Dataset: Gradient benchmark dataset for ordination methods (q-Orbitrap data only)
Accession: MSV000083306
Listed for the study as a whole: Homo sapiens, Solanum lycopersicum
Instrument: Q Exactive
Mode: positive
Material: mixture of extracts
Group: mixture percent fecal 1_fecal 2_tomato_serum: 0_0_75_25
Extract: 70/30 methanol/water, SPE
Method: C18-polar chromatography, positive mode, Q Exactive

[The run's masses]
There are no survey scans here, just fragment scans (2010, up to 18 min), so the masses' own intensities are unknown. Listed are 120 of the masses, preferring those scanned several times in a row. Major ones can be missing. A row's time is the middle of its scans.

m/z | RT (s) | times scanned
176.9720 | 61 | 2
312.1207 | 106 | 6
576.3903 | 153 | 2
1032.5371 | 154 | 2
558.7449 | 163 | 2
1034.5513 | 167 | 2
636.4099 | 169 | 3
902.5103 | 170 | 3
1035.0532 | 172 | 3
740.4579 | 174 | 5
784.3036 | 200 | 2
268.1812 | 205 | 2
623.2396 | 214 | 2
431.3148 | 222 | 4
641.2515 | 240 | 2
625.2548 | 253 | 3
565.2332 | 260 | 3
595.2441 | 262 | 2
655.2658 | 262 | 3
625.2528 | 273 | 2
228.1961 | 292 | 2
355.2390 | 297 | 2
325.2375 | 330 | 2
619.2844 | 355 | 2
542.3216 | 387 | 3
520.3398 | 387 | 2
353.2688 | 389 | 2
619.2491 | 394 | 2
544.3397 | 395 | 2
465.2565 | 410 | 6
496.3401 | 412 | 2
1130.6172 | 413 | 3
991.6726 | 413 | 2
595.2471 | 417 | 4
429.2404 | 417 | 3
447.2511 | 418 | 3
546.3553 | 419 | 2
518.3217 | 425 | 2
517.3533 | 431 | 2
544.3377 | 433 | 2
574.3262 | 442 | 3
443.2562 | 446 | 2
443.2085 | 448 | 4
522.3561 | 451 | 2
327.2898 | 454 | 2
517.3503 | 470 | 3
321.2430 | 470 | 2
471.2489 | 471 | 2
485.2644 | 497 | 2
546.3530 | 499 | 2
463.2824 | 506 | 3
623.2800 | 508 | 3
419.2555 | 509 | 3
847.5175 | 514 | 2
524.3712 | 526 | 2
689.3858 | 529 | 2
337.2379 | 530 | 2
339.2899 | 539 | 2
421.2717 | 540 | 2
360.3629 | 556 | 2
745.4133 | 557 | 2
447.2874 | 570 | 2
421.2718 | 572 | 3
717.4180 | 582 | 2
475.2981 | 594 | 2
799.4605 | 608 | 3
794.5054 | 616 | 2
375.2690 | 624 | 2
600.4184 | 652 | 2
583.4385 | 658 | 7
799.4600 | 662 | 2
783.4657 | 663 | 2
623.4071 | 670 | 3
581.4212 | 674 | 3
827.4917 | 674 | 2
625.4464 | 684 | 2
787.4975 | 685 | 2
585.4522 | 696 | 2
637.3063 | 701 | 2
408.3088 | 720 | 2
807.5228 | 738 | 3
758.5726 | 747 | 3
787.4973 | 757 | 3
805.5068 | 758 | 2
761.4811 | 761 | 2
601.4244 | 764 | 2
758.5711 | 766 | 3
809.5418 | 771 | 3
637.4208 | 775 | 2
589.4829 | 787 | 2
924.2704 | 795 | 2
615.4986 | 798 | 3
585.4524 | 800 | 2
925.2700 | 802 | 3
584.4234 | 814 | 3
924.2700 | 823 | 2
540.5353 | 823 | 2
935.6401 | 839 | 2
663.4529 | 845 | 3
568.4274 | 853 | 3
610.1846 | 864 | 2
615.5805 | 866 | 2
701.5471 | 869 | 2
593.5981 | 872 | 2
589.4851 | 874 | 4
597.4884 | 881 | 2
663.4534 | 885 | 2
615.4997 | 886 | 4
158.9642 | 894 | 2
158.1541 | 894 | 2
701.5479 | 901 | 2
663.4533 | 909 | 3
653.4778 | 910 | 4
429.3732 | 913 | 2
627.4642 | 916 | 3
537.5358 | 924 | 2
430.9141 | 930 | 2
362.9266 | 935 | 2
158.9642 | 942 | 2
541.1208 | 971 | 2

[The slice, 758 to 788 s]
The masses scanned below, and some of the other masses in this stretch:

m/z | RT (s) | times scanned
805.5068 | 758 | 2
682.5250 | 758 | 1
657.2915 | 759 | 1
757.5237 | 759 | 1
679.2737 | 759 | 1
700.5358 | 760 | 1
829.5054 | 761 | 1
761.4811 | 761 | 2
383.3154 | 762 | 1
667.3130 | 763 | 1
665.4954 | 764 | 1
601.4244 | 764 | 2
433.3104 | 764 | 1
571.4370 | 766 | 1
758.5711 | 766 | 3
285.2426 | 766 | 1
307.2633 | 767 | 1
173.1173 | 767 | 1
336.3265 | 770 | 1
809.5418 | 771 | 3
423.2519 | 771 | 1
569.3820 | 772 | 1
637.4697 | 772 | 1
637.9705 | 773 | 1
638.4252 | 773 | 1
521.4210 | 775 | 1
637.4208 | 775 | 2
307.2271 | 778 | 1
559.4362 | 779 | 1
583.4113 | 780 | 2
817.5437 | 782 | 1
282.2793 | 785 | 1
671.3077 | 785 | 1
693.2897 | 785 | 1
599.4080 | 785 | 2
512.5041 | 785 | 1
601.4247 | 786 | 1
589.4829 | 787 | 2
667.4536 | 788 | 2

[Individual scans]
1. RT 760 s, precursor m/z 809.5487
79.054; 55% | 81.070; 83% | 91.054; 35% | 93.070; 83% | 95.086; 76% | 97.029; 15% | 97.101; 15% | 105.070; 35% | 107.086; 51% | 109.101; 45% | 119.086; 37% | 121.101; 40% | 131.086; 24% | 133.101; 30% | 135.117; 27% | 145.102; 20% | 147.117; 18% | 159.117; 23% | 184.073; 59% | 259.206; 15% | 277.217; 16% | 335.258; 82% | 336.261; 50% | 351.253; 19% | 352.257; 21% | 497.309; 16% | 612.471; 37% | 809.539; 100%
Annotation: Low-mass fragments fit 159.117 C12H15+, 147.117 C11H15+, 145.102 C11H13+, 135.117 C10H15+, 133.101 C10H13+, 131.086 C10H11+, 119.086 C9H11+, 109.101 C8H13+, 107.086 C8H11+, 105.070 C8H9+, 97.101 C7H13+, 97.029 C5H5O2+, 95.086 C7H11+, 93.070 C7H9+, 91.054 C7H7+, 81.070 C6H9+, 79.054 C6H7+. Possible markers: 91.054 (benzyl or tropylium).

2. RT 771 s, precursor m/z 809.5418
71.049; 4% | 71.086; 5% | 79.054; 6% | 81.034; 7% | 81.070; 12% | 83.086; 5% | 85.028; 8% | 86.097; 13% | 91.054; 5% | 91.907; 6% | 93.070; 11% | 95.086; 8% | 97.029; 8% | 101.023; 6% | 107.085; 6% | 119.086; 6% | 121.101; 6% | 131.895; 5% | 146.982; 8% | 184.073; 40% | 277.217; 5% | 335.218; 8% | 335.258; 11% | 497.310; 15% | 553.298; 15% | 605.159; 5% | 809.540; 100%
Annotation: Low-mass fragments fit 119.086 C9H11+, 107.085 C8H11+, 101.023 C4H5O3+, 97.029 C5H5O2+, 95.086 C7H11+, 93.070 C7H9+, 91.054 C7H7+, 86.097 C5H12N+, 85.028 C4H5O2+, 83.086 C6H11+, 81.070 C6H9+, 81.034 C5H5O+, 79.054 C6H7+, 71.086 C5H11+, 71.049 C4H7O+.

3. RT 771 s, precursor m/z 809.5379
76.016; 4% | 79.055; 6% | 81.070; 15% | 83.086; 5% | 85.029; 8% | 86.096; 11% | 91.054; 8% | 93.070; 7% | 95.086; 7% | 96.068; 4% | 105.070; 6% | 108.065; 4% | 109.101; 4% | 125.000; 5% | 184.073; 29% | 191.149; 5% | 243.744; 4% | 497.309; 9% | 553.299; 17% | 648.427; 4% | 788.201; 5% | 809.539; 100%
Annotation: Low-mass fragments fit 109.101 C8H13+, 105.070 C8H9+, 95.086 C7H11+, 93.070 C7H9+, 91.054 C7H7+, 86.096 C5H12N+, 85.029 C4H5O2+, 83.086 C6H11+, 81.070 C6H9+, 79.055 C6H7+. Possible markers: 91.054 (benzyl or tropylium).

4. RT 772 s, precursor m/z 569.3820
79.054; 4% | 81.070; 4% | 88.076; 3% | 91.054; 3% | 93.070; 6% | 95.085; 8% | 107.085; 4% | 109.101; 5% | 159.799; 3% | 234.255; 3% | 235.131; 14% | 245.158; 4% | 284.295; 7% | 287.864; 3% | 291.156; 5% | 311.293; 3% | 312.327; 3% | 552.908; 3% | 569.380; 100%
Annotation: Ion formula probably C33H54NaO6+.
Assigned peaks:
m/z 569.380 C33H54NaO6+ precursor
m/z 291.156 C15H24NaO4+
m/z 235.131 C12H20NaO3+
m/z 109.101 C8H13+
m/z 107.085 C8H11+
m/z 95.085 C7H11+
m/z 93.070 C7H9+
m/z 91.054 C7H7+
m/z 81.070 C6H9+
m/z 79.054 C6H7+

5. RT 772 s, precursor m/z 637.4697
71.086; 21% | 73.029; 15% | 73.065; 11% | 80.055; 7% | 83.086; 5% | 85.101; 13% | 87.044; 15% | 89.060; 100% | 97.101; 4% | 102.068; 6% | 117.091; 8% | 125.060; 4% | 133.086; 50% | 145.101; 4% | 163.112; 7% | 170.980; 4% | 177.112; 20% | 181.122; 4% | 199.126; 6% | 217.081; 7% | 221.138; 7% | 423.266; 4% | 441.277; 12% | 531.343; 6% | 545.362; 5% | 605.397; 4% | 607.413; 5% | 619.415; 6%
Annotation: Low-mass fragments fit 163.112 C11H15O+, 133.086 C6H13O3+, 117.091 C6H13O2+, 89.060 C4H9O2+, 87.044 C4H7O2+, 85.101 C6H13+, 73.065 C4H9O+, 73.029 C3H5O2+, 71.086 C5H11+. Possible markers: 133.086 (polyethylene glycol unit), 89.060 (polyethylene glycol unit). Candidate ion formulas, none certain: C37H65O8+ 0.12.

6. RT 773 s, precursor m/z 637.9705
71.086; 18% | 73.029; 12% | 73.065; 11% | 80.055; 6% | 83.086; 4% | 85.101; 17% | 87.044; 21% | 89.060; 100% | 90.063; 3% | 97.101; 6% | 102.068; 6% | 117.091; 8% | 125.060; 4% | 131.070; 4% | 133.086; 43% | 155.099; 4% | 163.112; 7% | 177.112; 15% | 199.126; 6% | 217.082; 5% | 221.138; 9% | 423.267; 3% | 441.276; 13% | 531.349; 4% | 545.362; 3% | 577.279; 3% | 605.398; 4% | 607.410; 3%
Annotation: Low-mass fragments fit 163.112 C11H15O+, 133.086 C6H13O3+, 117.091 C6H13O2+, 97.101 C7H13+, 89.060 C4H9O2+, 87.044 C4H7O2+, 85.101 C6H13+, 73.065 C4H9O+, 73.029 C3H5O2+, 71.086 C5H11+. Possible markers: 133.086 (polyethylene glycol unit), 89.060 (polyethylene glycol unit).

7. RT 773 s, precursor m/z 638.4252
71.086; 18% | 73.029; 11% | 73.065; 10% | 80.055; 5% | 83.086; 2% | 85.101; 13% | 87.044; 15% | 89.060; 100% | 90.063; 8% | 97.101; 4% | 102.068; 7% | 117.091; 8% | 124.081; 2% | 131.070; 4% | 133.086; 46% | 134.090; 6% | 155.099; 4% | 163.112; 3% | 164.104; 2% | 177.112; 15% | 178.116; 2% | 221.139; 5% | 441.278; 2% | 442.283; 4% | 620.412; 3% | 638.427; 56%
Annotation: Ion formula probably C35H60NO9+. This spectrum alone may not be enough to confirm it.
Assigned peaks:
m/z 638.427 C35H60NO9+ precursor
m/z 117.091 C6H13O2+
m/z 87.044 C4H7O2+
m/z 85.101 C6H13+
m/z 73.065 C4H9O+
m/z 73.029 C3H5O2+
m/z 71.086 C5H11+

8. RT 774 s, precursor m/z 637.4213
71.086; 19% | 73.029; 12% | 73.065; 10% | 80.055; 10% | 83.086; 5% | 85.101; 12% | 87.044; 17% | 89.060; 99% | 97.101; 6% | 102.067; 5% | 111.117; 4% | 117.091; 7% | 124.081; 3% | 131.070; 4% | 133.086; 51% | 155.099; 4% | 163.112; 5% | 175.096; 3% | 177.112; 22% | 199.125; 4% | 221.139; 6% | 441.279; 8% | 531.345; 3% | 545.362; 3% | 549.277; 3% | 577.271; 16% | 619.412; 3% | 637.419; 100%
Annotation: Low-mass fragments fit 133.086 C6H13O3+, 117.091 C6H13O2+, 97.101 C7H13+, 89.060 C4H9O2+, 87.044 C4H7O2+, 85.101 C6H13+, 73.065 C4H9O+, 73.029 C3H5O2+, 71.086 C5H11+. Possible markers: 133.086 (polyethylene glycol unit), 89.060 (polyethylene glycol unit).

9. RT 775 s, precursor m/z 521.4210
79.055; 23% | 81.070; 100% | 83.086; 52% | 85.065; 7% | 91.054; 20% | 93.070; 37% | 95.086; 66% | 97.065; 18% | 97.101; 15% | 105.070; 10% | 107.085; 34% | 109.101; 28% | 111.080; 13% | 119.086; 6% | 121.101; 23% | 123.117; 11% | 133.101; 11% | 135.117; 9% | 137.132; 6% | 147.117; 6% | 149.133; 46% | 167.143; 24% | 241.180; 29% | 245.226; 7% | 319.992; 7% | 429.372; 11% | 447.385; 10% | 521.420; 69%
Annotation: Ion formula probably C32H57O5+.
Assigned peaks:
m/z 521.420 C32H57O5+ precursor
m/z 429.372 C29H49O2+ (C3H8O3 lost)
m/z 245.226 C18H29+
m/z 241.180 C14H25O3+
m/z 167.143 C11H19O+
m/z 149.133 C11H17+
m/z 147.117 C11H15+
m/z 137.132 C10H17+
m/z 135.117 C10H15+
m/z 133.101 C10H13+
m/z 123.117 C9H15+
m/z 119.086 C9H11+
m/z 111.080 C7H11O+
m/z 109.101 C8H13+
m/z 107.085 C8H11+
m/z 105.070 C8H9+
m/z 97.101 C7H13+
m/z 97.065 C6H9O+
m/z 95.086 C7H11+
m/z 93.070 C7H9+
m/z 91.054 C7H7+
m/z 85.065 C5H9O+
m/z 83.086 C6H11+
m/z 81.070 C6H9+
m/z 79.055 C6H7+

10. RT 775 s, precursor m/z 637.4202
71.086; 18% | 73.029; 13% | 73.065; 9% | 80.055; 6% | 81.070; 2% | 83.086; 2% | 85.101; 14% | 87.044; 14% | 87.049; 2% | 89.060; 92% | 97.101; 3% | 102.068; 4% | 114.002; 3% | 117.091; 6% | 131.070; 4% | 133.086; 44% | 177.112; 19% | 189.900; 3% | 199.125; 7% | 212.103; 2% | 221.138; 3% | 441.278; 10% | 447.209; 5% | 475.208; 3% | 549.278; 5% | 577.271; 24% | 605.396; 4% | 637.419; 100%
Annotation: Low-mass fragments fit 133.086 C6H13O3+, 117.091 C6H13O2+, 89.060 C4H9O2+, 87.044 C4H7O2+, 85.101 C6H13+, 73.065 C4H9O+, 73.029 C3H5O2+, 71.086 C5H11+. Possible markers: 133.086 (polyethylene glycol unit), 89.060 (polyethylene glycol unit). Candidate ion formulas, none certain: C34H63NaO7P+ 0.10.

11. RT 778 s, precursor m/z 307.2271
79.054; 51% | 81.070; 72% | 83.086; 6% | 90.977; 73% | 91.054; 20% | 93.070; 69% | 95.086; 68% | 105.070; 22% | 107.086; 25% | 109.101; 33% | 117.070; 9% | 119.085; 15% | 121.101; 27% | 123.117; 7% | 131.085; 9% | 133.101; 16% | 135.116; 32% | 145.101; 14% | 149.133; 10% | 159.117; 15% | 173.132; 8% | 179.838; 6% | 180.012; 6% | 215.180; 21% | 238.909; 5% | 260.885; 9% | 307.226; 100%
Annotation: Composition C19H31O3+; not identified further.
Assigned peaks:
m/z 307.226 C19H31O3+ precursor
m/z 215.180 C16H23+ (C3H8O3 lost)
m/z 173.132 C13H17+ (C6H14O3 lost)
m/z 159.117 C12H15+ (C7H16O3 lost)
m/z 149.133 C11H17+ (C8H14O3 lost)
m/z 145.101 C11H13+ (C8H18O3 lost)
m/z 135.116 C10H15+ (C9H16O3 lost)
m/z 133.101 C10H13+ (C9H18O3 lost)
m/z 131.085 C10H11+ (C9H20O3 lost)
m/z 123.117 C9H15+ (C10H16O3 lost)
m/z 119.085 C9H11+ (C10H20O3 lost)
m/z 117.070 C9H9+ (C10H22O3 lost)
m/z 109.101 C8H13+ (C11H18O3 lost)
m/z 107.086 C8H11+
m/z 105.070 C8H9+
m/z 95.086 C7H11+
m/z 93.070 C7H9+
m/z 91.054 C7H7+
m/z 83.086 C6H11+
m/z 81.070 C6H9+
m/z 79.054 C6H7+

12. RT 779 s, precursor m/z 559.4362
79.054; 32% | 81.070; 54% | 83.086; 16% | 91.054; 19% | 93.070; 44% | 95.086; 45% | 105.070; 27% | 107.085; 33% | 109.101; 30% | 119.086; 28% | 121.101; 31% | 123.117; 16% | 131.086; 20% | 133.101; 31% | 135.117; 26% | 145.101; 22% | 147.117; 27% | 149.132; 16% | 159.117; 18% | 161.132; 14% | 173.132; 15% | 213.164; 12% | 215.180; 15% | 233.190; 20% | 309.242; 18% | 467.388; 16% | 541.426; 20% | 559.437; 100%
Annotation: Composition C35H59O5+; not identified further.
Assigned peaks:
m/z 559.437 C35H59O5+ precursor
m/z 541.426 C35H57O4+ (H2O lost)
m/z 467.388 C32H51O2+ (C3H8O3 lost)
m/z 309.242 C19H33O3+
m/z 233.190 C16H25O+
m/z 215.180 C16H23+
m/z 213.164 C16H21+
m/z 173.132 C13H17+
m/z 161.132 C12H17+
m/z 159.117 C12H15+
m/z 149.132 C11H17+
m/z 147.117 C11H15+
m/z 145.101 C11H13+
m/z 135.117 C10H15+
m/z 133.101 C10H13+
m/z 131.086 C10H11+
m/z 123.117 C9H15+
m/z 119.086 C9H11+
m/z 109.101 C8H13+
m/z 107.085 C8H11+
m/z 105.070 C8H9+
m/z 95.086 C7H11+
m/z 93.070 C7H9+
m/z 91.054 C7H7+
m/z 83.086 C6H11+
m/z 81.070 C6H9+
m/z 79.054 C6H7+

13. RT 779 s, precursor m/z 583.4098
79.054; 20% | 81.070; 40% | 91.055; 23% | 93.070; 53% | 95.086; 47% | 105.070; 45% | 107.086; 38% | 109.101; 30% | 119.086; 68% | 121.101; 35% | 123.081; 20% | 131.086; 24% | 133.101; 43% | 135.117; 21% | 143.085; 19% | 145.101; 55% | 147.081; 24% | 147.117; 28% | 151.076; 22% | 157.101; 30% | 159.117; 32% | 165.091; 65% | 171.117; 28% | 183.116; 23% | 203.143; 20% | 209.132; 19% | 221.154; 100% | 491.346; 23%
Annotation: Low-mass fragments fit 171.117 C13H15+, 165.091 C10H13O2+, 159.117 C12H15+, 157.101 C12H13+, 151.076 C9H11O2+, 147.117 C11H15+, 145.101 C11H13+, 143.085 C11H11+, 135.117 C10H15+, 133.101 C10H13+, 131.086 C10H11+, 123.081 C8H11O+, 119.086 C9H11+, 109.101 C8H13+, 107.086 C8H11+, 105.070 C8H9+, 95.086 C7H11+, 93.070 C7H9+, 91.055 C7H7+, 81.070 C6H9+, 79.054 C6H7+. Possible markers: 91.055 (benzyl or tropylium). Candidate ion formulas, none certain: C35H55N2O5+ 0.10. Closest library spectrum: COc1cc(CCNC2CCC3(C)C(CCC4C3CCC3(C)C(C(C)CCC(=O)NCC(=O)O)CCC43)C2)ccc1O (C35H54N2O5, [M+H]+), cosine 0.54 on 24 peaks; too weak to name it.

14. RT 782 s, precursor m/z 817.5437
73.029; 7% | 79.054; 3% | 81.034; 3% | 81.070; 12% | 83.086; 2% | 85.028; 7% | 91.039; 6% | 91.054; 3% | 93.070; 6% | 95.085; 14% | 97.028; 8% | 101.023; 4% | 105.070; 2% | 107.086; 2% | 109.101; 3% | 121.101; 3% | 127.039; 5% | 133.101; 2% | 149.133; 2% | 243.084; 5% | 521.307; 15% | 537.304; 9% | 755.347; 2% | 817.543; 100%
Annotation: Low-mass fragments fit 149.133 C11H17+, 133.101 C10H13+, 127.039 C6H7O3+, 109.101 C8H13+, 107.086 C8H11+, 105.070 C8H9+, 101.023 C4H5O3+, 97.028 C5H5O2+, 95.085 C7H11+, 93.070 C7H9+, 91.054 C7H7+, 91.039 C3H7O3+, 85.028 C4H5O2+, 83.086 C6H11+, 81.070 C6H9+, 81.034 C5H5O+, 79.054 C6H7+, 73.029 C3H5O2+. Possible markers: 91.054 (benzyl or tropylium).

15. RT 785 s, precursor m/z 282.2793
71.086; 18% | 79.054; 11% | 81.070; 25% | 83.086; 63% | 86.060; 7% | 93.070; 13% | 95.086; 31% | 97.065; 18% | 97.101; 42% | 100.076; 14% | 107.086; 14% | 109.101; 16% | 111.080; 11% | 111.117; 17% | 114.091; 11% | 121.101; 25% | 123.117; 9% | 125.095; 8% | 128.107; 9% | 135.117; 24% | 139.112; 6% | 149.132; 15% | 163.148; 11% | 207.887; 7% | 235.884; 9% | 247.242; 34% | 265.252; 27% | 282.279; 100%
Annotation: A weak lead: FA 18:1 amide, C18H35NO, [M+H]+.
Assigned peaks:
m/z 282.279 C18H36NO+ precursor
m/z 265.252 C18H33O+ (NH3 lost)
m/z 247.242 C18H31+ (H2O + NH3 lost)
m/z 149.132 C11H17+
m/z 139.112 C9H15O+ (C9H21N lost)
m/z 135.117 C10H15+
m/z 128.107 C7H14NO+ (C11H22 lost)
m/z 125.095 C8H13O+ (C10H23N lost)
m/z 123.117 C9H15+ (C9H21NO lost)
m/z 114.091 C6H12NO+ (C12H24 lost)
m/z 111.117 C8H15+ (C10H21NO lost)
m/z 111.080 C7H11O+ (C11H25N lost)
m/z 109.101 C8H13+ (C10H23NO lost)
m/z 107.086 C8H11+
m/z 100.076 C5H10NO+ (C13H26 lost)
m/z 97.101 C7H13+ (C11H23NO lost)
m/z 97.065 C6H9O+ (C12H27N lost)
m/z 95.086 C7H11+ (C11H25NO lost)
m/z 93.070 C7H9+
m/z 86.060 C4H8NO+ (C14H28 lost)
m/z 83.086 C6H11+ (C12H25NO lost)
m/z 81.070 C6H9+
m/z 79.054 C6H7+
m/z 71.086 C5H11+

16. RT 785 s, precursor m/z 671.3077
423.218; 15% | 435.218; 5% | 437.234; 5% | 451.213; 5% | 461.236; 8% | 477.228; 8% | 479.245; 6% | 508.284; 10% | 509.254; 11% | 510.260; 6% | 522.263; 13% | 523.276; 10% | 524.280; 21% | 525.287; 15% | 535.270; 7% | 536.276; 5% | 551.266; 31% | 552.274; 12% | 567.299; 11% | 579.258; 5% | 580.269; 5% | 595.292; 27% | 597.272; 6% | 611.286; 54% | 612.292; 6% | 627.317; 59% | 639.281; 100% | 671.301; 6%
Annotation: Neutral losses: CH4O to 639.281, CO2 to 627.317, C2H4O2 to 611.286, C6H10O5 to 509.254. Candidate ion formulas, none certain: C37H43N4O8+ 0.16.

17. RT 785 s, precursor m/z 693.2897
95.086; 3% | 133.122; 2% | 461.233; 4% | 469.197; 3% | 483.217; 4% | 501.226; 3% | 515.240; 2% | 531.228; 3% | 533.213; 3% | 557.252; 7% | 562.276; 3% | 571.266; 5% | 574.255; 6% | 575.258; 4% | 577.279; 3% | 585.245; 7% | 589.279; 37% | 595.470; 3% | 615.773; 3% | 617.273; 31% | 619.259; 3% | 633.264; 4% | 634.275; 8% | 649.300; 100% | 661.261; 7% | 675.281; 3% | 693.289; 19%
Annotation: Neutral losses: CO2 to 649.300. Candidate ion formulas, none certain: C40H39F2N4O5+ 0.09.

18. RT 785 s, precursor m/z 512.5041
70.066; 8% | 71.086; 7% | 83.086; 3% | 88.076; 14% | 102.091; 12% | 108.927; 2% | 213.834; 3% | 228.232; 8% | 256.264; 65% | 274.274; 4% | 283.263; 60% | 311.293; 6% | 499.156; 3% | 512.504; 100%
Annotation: Composition C32H66NO3+; not identified further.
Assigned peaks:
m/z 512.504 C32H66NO3+ precursor
m/z 283.263 C18H35O2+
m/z 274.274 C16H36NO2+
m/z 256.264 C16H34NO+
m/z 228.232 C14H30NO+
m/z 102.091 C5H12NO+
m/z 88.076 C4H10NO+
m/z 83.086 C6H11+
m/z 71.086 C5H11+
m/z 70.066 C4H8N+

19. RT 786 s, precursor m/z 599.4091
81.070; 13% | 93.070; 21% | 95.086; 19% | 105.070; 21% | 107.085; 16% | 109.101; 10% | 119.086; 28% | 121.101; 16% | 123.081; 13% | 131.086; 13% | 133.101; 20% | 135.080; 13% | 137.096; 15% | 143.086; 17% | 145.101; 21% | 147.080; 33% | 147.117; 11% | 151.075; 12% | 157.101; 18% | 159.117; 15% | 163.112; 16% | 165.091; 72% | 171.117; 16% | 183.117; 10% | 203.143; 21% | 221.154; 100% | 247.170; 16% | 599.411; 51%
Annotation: Ion formula probably C40H55O4+.
Assigned peaks:
m/z 599.411 C40H55O4+ precursor
m/z 247.170 C16H23O2+
m/z 221.154 C14H21O2+
m/z 203.143 C14H19O+
m/z 183.117 C14H15+
m/z 171.117 C13H15+
m/z 165.091 C10H13O2+
m/z 163.112 C11H15O+
m/z 159.117 C12H15+
m/z 157.101 C12H13+
m/z 151.075 C9H11O2+
m/z 147.117 C11H15+
m/z 147.080 C10H11O+
m/z 145.101 C11H13+
m/z 143.086 C11H11+
m/z 137.096 C9H13O+
m/z 135.080 C9H11O+
m/z 133.101 C10H13+
m/z 131.086 C10H11+
m/z 123.081 C8H11O+
m/z 119.086 C9H11+
m/z 109.101 C8H13+
m/z 107.085 C8H11+
m/z 105.070 C8H9+
m/z 95.086 C7H11+
m/z 93.070 C7H9+
m/z 81.070 C6H9+

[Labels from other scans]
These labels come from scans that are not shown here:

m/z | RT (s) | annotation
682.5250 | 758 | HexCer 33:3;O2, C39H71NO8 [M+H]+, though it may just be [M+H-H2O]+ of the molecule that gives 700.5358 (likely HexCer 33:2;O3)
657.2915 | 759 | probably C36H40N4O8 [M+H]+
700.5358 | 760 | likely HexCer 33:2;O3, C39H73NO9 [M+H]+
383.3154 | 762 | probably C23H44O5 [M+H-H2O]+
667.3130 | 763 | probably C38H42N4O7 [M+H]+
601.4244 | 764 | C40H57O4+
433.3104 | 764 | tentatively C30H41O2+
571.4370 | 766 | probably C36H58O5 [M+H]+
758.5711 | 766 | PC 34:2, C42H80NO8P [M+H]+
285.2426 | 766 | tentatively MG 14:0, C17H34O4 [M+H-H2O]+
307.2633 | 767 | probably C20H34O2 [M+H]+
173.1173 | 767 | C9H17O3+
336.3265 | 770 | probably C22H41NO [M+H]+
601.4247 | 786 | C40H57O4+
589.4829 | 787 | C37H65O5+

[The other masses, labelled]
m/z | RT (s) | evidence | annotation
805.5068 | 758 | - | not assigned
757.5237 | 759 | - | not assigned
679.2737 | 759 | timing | probably [M+Na]+ of the molecule that gives 657.2915 (C36H40N4O8)
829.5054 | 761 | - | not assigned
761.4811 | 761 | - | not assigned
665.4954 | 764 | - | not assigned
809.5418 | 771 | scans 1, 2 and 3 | not assigned
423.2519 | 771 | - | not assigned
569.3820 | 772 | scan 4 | tentatively C33H54NaO6+
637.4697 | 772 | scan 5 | not assigned
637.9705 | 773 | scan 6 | not assigned
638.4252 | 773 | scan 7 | tentatively C35H60NO9+
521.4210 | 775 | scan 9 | tentatively C32H57O5+
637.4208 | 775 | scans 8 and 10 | not assigned
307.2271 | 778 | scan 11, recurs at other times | C19H31O3+ (perhaps background, or a peak's tail)
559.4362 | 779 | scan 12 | C35H59O5+
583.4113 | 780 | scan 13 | not assigned
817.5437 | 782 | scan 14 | not assigned
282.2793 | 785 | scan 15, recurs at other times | tentatively FA 18:1 amide, C18H35NO [M+H]+, usually a lab contaminant (perhaps background, or a peak's tail)
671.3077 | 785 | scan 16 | not assigned
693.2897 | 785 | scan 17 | not assigned
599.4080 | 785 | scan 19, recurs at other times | tentatively C40H55O4+ (perhaps background, or a peak's tail)
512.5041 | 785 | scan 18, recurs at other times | C32H66NO3+ (perhaps background, or a peak's tail)
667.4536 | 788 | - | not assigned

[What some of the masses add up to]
- At 759 s, 2 masses probably come from one molecule, C36H40N4O8: 657.2915 [M+H]+ and 679.2737 [M+Na]+.